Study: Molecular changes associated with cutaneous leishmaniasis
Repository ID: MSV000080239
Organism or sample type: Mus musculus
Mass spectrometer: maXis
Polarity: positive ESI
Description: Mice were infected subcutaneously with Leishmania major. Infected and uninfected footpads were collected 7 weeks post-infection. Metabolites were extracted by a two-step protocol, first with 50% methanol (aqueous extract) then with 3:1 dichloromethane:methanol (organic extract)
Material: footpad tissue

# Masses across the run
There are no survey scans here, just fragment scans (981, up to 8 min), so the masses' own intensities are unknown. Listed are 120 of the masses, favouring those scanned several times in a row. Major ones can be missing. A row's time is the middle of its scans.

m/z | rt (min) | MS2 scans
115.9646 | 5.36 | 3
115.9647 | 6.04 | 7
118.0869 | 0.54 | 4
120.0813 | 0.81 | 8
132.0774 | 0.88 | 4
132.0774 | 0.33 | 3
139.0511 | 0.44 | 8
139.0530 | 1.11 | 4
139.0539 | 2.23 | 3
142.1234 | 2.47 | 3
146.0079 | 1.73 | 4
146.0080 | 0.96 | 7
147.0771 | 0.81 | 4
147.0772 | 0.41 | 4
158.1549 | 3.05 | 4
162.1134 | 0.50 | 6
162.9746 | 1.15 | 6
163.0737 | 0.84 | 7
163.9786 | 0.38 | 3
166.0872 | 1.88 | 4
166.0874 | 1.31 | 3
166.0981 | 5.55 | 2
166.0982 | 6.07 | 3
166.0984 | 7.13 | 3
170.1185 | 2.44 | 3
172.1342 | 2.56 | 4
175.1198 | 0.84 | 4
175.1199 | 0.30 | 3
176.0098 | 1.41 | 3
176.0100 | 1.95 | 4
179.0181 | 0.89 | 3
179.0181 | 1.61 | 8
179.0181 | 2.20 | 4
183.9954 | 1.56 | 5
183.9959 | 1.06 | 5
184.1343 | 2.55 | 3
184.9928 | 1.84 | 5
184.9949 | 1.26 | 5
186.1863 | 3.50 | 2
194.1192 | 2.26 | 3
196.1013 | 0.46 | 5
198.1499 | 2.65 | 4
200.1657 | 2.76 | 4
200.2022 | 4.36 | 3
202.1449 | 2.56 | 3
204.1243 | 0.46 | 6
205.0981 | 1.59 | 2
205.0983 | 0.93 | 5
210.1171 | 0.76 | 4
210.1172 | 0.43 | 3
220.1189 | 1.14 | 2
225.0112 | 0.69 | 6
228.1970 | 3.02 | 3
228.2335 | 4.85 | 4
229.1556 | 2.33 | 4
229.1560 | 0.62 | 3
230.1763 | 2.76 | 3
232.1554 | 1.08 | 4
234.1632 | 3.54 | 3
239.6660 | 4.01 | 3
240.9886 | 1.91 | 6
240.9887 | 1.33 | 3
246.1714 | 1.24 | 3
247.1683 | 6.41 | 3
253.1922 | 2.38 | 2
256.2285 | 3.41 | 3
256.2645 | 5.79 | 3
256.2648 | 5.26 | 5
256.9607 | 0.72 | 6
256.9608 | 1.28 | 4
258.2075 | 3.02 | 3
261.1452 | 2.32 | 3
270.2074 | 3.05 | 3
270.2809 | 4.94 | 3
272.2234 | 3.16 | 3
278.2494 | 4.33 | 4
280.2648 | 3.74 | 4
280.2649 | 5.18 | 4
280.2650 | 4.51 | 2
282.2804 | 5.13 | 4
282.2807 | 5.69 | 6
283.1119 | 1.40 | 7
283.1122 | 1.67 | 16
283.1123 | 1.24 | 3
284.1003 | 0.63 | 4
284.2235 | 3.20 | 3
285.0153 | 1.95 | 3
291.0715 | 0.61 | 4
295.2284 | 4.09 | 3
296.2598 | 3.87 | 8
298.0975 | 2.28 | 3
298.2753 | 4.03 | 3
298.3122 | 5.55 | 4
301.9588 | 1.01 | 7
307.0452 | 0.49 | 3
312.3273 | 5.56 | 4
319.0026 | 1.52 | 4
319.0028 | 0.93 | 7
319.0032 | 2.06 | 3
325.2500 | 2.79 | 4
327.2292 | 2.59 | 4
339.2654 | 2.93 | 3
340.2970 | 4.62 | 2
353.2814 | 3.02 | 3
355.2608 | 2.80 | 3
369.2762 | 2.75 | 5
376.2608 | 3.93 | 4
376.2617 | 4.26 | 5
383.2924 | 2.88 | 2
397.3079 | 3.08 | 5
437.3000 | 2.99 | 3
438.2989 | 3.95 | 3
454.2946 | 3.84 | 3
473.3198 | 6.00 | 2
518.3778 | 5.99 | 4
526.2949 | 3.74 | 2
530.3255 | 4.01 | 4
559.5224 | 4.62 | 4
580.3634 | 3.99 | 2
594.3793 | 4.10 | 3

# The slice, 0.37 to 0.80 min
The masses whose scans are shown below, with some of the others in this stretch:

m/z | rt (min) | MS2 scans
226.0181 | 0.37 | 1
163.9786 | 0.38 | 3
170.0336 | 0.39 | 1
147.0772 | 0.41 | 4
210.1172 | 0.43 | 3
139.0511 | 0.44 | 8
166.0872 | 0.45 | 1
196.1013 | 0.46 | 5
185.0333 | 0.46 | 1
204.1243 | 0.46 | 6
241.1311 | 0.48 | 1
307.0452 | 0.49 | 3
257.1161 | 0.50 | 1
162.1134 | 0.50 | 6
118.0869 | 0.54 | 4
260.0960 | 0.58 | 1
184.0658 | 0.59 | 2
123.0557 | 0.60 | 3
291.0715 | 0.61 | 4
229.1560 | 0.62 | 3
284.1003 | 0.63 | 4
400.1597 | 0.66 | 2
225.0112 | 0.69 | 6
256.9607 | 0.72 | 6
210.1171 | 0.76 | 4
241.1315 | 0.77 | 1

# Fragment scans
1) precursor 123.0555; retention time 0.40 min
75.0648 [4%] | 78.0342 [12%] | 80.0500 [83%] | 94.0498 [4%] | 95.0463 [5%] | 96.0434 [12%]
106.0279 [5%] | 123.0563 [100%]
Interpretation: Likely Nicotinamide, NC(=O)c1cccnc1 (C6H6N2O, [M+H]+). (p = 0.89). Likely class: Pyridines and derivatives.
Candidates for C6H6N2O [M+H]+, with the chance of each:
  Nicotinamide, NC(=O)c1cccnc1, p=89%
  not listed, p=11%
Peak formulas, by exact mass:
  123.0563 C6H7N2O+ precursor
  106.0279 C6H4NO+ loss of NH3
  96.0434 C5H6NO+ loss of HCN
  80.0500 C5H6N+ loss of HNCO
  78.0342 C5H4N+ loss of CH3NO

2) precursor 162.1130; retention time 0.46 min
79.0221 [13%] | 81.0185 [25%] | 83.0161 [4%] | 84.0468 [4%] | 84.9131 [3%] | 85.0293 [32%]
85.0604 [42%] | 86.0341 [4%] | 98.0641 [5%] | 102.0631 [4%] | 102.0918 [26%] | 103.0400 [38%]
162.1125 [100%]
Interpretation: The ion is C7H16NO3+. (p = 0.98). Likely class: Organonitrogen compounds.
Peak formulas, by exact mass:
  162.1125 C7H16NO3+ precursor
  103.0400 C4H7O3+ loss of C3H9N
  102.0918 C5H12NO+ loss of C2H4O2
  85.0293 C4H5O2+

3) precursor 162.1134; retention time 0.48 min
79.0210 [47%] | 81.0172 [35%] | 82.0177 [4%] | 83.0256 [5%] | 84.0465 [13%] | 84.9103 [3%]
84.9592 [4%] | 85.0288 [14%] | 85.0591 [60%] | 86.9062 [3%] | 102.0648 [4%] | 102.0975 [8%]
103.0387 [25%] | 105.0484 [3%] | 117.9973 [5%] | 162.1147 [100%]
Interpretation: The ion is C7H16NO3+. Much of the strong signal is not assigned to this ion.

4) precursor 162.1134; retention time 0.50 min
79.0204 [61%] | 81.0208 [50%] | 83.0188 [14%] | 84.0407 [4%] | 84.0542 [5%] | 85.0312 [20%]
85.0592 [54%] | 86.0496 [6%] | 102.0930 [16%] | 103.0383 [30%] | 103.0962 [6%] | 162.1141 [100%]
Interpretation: The ion is C7H16NO3+.

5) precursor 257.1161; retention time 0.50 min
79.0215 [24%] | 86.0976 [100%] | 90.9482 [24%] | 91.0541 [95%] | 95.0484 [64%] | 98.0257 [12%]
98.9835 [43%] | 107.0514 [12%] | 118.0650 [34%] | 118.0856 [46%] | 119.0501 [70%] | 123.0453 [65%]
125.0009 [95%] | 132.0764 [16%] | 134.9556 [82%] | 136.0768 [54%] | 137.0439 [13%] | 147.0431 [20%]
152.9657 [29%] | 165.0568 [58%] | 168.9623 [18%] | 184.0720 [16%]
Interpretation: By mass alone: 118.0856 C5H12NO2+, 98.0257 C4H4NO2+, 86.0976 C5H12N+. No confident formula. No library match.

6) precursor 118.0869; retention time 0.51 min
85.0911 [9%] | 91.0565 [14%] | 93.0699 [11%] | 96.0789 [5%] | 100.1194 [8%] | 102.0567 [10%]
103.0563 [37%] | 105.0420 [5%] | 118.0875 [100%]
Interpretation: The ion is C5H12NO2+. A better scan would help confirm this.

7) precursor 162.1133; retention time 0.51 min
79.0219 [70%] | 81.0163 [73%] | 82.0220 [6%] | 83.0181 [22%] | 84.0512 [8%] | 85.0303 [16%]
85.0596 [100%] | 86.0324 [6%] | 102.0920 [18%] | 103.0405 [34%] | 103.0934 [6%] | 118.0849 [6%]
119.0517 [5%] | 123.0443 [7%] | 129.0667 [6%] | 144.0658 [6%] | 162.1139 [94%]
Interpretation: The ion is C7H16NO3+. Much of the strong signal is not assigned to this ion.

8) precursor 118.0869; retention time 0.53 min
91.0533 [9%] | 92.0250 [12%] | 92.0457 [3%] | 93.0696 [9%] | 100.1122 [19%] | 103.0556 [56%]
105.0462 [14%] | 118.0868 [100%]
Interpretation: The ion is C5H12NO2+. Much of the strong signal is not assigned to this ion.

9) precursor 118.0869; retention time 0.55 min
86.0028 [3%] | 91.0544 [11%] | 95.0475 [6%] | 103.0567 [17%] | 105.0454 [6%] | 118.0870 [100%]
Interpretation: The ion is C5H12NO2+.

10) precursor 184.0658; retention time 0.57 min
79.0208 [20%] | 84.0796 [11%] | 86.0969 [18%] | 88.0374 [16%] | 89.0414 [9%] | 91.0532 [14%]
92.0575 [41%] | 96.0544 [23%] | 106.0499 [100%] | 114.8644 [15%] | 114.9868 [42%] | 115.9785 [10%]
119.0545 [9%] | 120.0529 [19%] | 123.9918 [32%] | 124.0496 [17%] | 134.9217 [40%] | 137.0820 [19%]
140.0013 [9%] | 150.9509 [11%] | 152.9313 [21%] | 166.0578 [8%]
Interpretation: By mass alone: 86.0969 C5H12N+. No confident formula. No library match.

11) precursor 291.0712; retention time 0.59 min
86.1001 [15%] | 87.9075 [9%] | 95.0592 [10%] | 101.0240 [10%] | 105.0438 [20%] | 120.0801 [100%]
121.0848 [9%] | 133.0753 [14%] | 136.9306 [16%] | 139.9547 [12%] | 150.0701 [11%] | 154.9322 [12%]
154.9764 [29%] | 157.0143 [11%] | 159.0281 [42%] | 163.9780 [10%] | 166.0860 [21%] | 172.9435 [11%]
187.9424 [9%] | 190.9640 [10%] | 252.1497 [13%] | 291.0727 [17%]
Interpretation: [M+Na]+ of C10H12N4O5; best candidate, uncertain: Inosine, O=c1nc[nH]c2c1ncn2C1OC(CO)C(O)C1O. (p = 0.54). Likely class: Purine nucleosides. A better scan would help confirm this.
Candidates for C10H12N4O5 [M+Na]+, with the chance of each:
  Inosine, O=c1nc[nH]c2c1ncn2C1OC(CO)C(O)C1O, p=54%
  Allopurinol riboside, OCC1OC(n2ncc3c(O)ncnc32)C(O)C1O, p=4%
  not listed, p=42%
Peak formulas, by exact mass:
  291.0727 C10H12N4NaO5+ precursor
  166.0860 C9H12NO2+ loss of CN3NaO3
  159.0281 C5H4N4NaO+ loss of C5H8O4
  101.0240 C4H5O3+ loss of C6H7N4NaO2

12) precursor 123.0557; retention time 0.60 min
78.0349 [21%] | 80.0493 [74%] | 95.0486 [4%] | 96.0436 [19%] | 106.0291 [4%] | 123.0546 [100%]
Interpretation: Likely Nicotinamide, NC(=O)c1cccnc1 (C6H6N2O, [M+H]+). (p = 0.90). Likely class: Pyridines and derivatives.
Candidates for C6H6N2O [M+H]+, with the chance of each:
  Nicotinamide, NC(=O)c1cccnc1, p=90%
  not listed, p=10%
Peak formulas, by exact mass:
  123.0546 C6H7N2O+ precursor
  106.0291 C6H4NO+ loss of NH3
  96.0436 C5H6NO+ loss of HCN
  80.0493 C5H6N+ loss of HNCO
  78.0349 C5H4N+ loss of CH3NO

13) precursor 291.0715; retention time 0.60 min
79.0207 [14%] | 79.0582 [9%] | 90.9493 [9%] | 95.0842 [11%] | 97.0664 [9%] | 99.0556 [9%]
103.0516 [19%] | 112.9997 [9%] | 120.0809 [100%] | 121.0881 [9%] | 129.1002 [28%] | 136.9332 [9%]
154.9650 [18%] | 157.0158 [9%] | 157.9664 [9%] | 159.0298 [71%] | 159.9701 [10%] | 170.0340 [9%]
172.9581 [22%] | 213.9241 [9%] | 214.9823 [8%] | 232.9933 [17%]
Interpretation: [M+Na]+ of C10H12N4O5; best candidate, uncertain: Inosine, O=c1nc[nH]c2c1ncn2C1OC(CO)C(O)C1O. (p = 0.51). Likely class: Purine nucleosides. A better scan would help confirm this.
Candidates for C10H12N4O5 [M+Na]+, with the chance of each:
  Inosine, O=c1nc[nH]c2c1ncn2C1OC(CO)C(O)C1O, p=51%
  Allopurinol riboside, OCC1OC(n2ncc3c(O)ncnc32)C(O)C1O, p=4%
  not listed, p=45%
Peak formulas, by exact mass:
  120.0809 C8H10N+ loss of C2H2N3NaO5
  99.0556 C4H7N2O+ loss of C6H5N2NaO4
  97.0664 C6H9O+ loss of C4H3N4NaO4

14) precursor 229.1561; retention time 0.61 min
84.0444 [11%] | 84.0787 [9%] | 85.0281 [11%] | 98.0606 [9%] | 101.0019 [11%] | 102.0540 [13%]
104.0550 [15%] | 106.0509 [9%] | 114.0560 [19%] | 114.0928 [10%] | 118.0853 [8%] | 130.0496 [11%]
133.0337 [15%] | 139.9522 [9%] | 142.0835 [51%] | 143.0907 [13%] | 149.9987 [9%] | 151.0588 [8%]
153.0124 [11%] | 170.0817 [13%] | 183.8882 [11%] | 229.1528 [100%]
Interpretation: Ion formula probably C11H21N2O3+. The call may need more than this one scan.

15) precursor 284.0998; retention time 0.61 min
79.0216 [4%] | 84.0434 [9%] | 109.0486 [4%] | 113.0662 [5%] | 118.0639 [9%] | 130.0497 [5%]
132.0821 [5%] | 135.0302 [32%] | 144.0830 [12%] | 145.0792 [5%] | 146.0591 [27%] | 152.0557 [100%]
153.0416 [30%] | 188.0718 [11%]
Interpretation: [M+H]+ of C10H13N5O5; probably Guanosine, Nc1nc2c(ncn2C2OC(CO)C(O)C2O)c(=O)[nH]1 or a near isomer. (p = 0.80).
Candidates for C10H13N5O5 [M+H]+, with the chance of each:
  Guanosine, Nc1nc2c(ncn2C2OC(CO)C(O)C2O)c(=O)[nH]1, p=16%
  Nc1nc2c(ncn2CC2OC(O)C(O)C2O)c(=O)[nH]1, p=4%
  Nc1nc2c(ncn2C2(O)COC(CO)C2O)c(=O)[nH]1, p=3%
  not listed, p=77%
Peak formulas, by exact mass:
  153.0416 C5H5N4O2+ loss of C5H9NO3
  130.0497 C5H8NO3+ loss of C5H6N4O2
  118.0639 C8H8N+ loss of C2H6N4O5
  109.0486 C3H9O4+ loss of C7H5N5O

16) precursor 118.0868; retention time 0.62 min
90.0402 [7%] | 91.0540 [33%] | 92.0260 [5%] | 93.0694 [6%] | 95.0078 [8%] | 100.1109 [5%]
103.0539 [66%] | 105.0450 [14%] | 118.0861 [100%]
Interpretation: The ion is C5H12NO2+. Much of the strong signal is not assigned to this ion.

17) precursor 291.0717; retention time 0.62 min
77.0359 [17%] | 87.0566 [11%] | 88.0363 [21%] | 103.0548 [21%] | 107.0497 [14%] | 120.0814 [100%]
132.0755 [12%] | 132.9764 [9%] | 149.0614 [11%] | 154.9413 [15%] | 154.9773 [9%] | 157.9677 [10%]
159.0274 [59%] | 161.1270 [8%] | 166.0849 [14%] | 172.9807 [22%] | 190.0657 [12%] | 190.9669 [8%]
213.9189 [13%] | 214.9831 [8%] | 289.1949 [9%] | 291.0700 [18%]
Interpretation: [M+Na]+ of C10H12N4O5; a weak lead is Inosine, O=c1nc[nH]c2c1ncn2C1OC(CO)C(O)C1O or something close to it. A better scan would help confirm this. (p = 0.60).
Candidates for C10H12N4O5 [M+Na]+, with the chance of each:
  Inosine, O=c1nc[nH]c2c1ncn2C1OC(CO)C(O)C1O, p=43%
  Allopurinol riboside, OCC1OC(n2ncc3c(O)ncnc32)C(O)C1O, p=4%
  not listed, p=53%
Peak formulas, by exact mass:
  291.0700 C10H12N4NaO5+ precursor
  159.0274 C5H4N4NaO+ loss of C5H8O4
  132.0755 C4H10N3O2+ loss of C6H2NNaO3
  120.0814 C8H10N+ loss of C2H2N3NaO5
  107.0497 C7H7O+ loss of C3H5N4NaO4
  103.0548 C8H7+ loss of C2H5N4NaO5
  87.0566 C3H7N2O+

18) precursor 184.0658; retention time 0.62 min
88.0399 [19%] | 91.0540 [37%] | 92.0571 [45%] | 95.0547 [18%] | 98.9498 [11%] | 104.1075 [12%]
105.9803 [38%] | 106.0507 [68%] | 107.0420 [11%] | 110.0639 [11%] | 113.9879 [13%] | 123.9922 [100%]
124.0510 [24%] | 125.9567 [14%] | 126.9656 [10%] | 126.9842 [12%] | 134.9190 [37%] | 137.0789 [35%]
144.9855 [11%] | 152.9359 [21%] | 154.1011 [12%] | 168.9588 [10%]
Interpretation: Precursor loses SO3 to 104.1075. By mass alone: 104.1075 C5H14NO+. No confident formula. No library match.

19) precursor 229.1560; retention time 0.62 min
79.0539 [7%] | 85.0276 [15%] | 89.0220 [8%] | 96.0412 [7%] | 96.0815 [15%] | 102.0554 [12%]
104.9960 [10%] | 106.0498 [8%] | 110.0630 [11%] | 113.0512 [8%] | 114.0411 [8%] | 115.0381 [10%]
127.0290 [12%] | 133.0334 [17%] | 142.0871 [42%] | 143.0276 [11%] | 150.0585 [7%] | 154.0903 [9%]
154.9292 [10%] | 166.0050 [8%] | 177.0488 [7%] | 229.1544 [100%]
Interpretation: By mass alone: 106.0498 C3H8NO3+, 102.0554 C4H8NO2+, 96.0815 C6H10N+, 89.0220 C3H5O3+. No confident formula. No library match.

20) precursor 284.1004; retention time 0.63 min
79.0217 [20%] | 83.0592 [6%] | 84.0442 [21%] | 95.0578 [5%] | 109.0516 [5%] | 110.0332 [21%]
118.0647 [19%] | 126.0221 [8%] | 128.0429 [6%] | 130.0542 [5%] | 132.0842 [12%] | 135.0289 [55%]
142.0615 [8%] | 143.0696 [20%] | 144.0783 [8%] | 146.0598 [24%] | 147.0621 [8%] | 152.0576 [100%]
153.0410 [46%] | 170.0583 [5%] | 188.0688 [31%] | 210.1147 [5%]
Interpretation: [M+H]+ of C10H13N5O5; probably Guanosine, Nc1nc2c(ncn2C2OC(CO)C(O)C2O)c(=O)[nH]1 or a near isomer. (p = 0.80).
Candidates for C10H13N5O5 [M+H]+, with the chance of each:
  Guanosine, Nc1nc2c(ncn2C2OC(CO)C(O)C2O)c(=O)[nH]1, p=16%
  Nc1nc2c(ncn2CC2OC(O)C(O)C2O)c(=O)[nH]1, p=5%
  not listed, p=79%
Peak formulas, by exact mass:
  153.0410 C5H5N4O2+ loss of C5H9NO3
  152.0576 C5H6N5O+ loss of C5H8O4
  143.0696 C7H11O3+ loss of C3H3N5O2
  142.0615 C5H8N3O2+ loss of C5H6N2O3
  118.0647 C8H8N+ loss of C2H6N4O5
  84.0442 C4H6NO+
  83.0592 C4H7N2+

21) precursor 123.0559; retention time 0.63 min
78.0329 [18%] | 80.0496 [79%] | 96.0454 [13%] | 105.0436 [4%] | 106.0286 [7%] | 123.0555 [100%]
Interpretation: Nicotinamide, NC(=O)c1cccnc1; C6H6N2O, [M+H]+. No standard was run. (p = 0.90). Likely class: Pyridines and derivatives.
Candidates for C6H6N2O [M+H]+, with the chance of each:
  Nicotinamide, NC(=O)c1cccnc1, p=90%
  not listed, p=10%
Peak formulas, by exact mass:
  123.0555 C6H7N2O+ precursor
  106.0286 C6H4NO+ loss of NH3
  105.0436 C6H5N2+ loss of H2O
  96.0454 C5H6NO+ loss of HCN
  80.0496 C5H6N+ loss of HNCO
  78.0329 C5H4N+ loss of CH3NO

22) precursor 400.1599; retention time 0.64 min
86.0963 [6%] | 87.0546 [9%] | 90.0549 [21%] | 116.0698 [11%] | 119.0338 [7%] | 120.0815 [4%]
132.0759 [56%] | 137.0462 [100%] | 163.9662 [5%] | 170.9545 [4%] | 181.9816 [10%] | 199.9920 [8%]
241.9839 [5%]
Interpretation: By mass alone: 116.0698 C5H10NO2+, 90.0549 C3H8NO2+, 87.0546 C3H7N2O+, 86.0963 C5H12N+. No confident formula. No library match.

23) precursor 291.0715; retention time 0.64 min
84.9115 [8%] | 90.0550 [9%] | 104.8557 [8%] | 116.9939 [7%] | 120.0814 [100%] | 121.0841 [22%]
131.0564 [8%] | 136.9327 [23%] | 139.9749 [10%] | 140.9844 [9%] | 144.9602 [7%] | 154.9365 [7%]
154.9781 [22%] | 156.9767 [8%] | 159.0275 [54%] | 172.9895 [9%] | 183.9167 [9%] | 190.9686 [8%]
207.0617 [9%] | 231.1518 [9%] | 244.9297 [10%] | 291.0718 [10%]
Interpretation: [M+Na]+ of C10H12N4O5; a weak lead is Inosine, O=c1nc[nH]c2c1ncn2C1OC(CO)C(O)C1O or something close to it. A better scan would help confirm this. (p = 0.59).
Candidates for C10H12N4O5 [M+Na]+, with the chance of each:
  Inosine, O=c1nc[nH]c2c1ncn2C1OC(CO)C(O)C1O, p=43%
  Allopurinol riboside, OCC1OC(n2ncc3c(O)ncnc32)C(O)C1O, p=4%
  not listed, p=53%
Peak formulas, by exact mass:
  291.0718 C10H12N4NaO5+ precursor
  159.0275 C5H4N4NaO+ loss of C5H8O4
  120.0814 C8H10N+ loss of C2H2N3NaO5
  90.0550 C3H8NO2+

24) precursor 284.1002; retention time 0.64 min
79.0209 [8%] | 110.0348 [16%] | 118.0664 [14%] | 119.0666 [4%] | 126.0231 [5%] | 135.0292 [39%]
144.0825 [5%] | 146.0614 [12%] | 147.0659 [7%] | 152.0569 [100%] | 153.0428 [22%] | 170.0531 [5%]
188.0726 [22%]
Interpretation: Ion C10H14N5O5+, likely [M+H]+ of C10H13N5O5; structure open. (p = 0.90). Likely class: Purine nucleosides.
Candidates for C10H13N5O5 [M+H]+, with the chance of each:
  Guanosine, Nc1nc2c(ncn2C2OC(CO)C(O)C2O)c(=O)[nH]1, p=39%
  not listed, p=61%
Peak formulas, by exact mass:
  152.0569 C5H6N5O+ loss of C5H8O4
  118.0664 C8H8N+ loss of C2H6N4O5
  110.0348 C4H4N3O+ loss of C6H10N2O4

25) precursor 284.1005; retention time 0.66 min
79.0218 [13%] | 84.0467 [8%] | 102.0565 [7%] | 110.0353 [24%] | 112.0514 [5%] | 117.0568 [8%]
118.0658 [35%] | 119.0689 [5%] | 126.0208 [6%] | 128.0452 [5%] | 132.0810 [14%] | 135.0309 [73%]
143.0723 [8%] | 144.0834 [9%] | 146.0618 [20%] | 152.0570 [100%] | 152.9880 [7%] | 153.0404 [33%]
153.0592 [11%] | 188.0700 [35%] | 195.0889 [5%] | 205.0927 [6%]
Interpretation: Ion C10H14N5O5+, likely [M+H]+ of C10H13N5O5; structure open. (p = 0.87). Likely class: Purine nucleosides.
Candidates for C10H13N5O5 [M+H]+, with the chance of each:
  Guanosine, Nc1nc2c(ncn2C2OC(CO)C(O)C2O)c(=O)[nH]1, p=34%
  7-beta-Ribofuranosylguanine, Nc1nc2ncn(C3OC(CO)C(O)C3O)c2c(=O)[nH]1, p=4%
  Crotonoside, Nc1nc(O)nc2c1ncn2C1OC(CO)C(O)C1O, p=3%
  not listed, p=59%
Peak formulas, by exact mass:
  195.0889 C8H11N4O2+ loss of C2H3NO3
  153.0404 C5H5N4O2+ loss of C5H9NO3
  152.0570 C5H6N5O+ loss of C5H8O4
  143.0723 C7H11O3+ loss of C3H3N5O2
  128.0452 C4H6N3O2+ loss of C6H8N2O3
  118.0658 C8H8N+ loss of C2H6N4O5
  112.0514 C4H6N3O+ loss of C6H8N2O4
  110.0353 C4H4N3O+ loss of C6H10N2O4
  102.0565 C4H8NO2+ loss of C6H6N4O3

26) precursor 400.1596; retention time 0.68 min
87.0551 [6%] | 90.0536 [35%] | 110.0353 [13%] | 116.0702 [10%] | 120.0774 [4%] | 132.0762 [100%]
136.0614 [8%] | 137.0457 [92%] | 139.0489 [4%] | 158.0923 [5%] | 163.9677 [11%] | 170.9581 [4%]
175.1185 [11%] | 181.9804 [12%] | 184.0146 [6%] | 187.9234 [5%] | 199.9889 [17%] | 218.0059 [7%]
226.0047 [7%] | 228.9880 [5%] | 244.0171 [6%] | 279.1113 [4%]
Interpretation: By mass alone: 116.0702 C5H10NO2+, 90.0536 C3H8NO2+, 87.0551 C3H7N2O+. No confident formula. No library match.

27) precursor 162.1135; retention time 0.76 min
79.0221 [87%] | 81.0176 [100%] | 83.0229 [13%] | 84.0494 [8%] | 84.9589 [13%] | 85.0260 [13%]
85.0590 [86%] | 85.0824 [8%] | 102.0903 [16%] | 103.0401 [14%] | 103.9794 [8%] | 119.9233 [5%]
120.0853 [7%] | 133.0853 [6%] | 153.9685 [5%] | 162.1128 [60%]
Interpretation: The ion is C7H16NO3+. Much of the strong signal is not assigned to this ion.

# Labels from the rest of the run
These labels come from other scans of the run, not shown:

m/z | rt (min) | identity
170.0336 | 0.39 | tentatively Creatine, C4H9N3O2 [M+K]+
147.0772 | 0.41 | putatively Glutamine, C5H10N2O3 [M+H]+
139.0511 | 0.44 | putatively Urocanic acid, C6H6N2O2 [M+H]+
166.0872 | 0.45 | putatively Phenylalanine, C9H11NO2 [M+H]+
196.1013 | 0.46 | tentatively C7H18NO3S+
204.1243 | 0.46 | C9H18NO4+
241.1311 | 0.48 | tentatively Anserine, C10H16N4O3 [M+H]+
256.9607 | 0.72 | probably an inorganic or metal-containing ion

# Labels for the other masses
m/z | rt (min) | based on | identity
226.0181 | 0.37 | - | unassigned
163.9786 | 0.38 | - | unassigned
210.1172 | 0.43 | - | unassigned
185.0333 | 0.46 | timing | probably [M+K]+ of the molecule that gives 147.0772 (putatively Glutamine)
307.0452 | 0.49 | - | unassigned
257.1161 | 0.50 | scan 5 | unassigned
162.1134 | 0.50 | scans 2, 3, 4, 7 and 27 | C7H16NO3+
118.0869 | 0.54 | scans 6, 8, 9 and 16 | probably C5H12NO2+
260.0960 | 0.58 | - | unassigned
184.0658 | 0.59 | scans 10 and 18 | unassigned
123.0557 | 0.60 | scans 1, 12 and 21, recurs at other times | likely Nicotinamide, C6H6N2O [M+H]+ (perhaps background, or a peak's tail)
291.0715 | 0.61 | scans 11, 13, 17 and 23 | tentatively Inosine, C10H12N4O5 [M+Na]+
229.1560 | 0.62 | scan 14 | tentatively C11H21N2O3+
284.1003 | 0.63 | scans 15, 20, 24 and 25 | likely Guanosine or an isomer, C10H13N5O5 [M+H]+
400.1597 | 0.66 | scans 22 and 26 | unassigned
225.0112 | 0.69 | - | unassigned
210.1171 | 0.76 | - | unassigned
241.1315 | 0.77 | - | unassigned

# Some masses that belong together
- At 0.41 min, 2 masses probably come from one molecule, putatively Glutamine (C5H10N2O3): 147.0772 [M+H]+ and 185.0333 [M+K]+.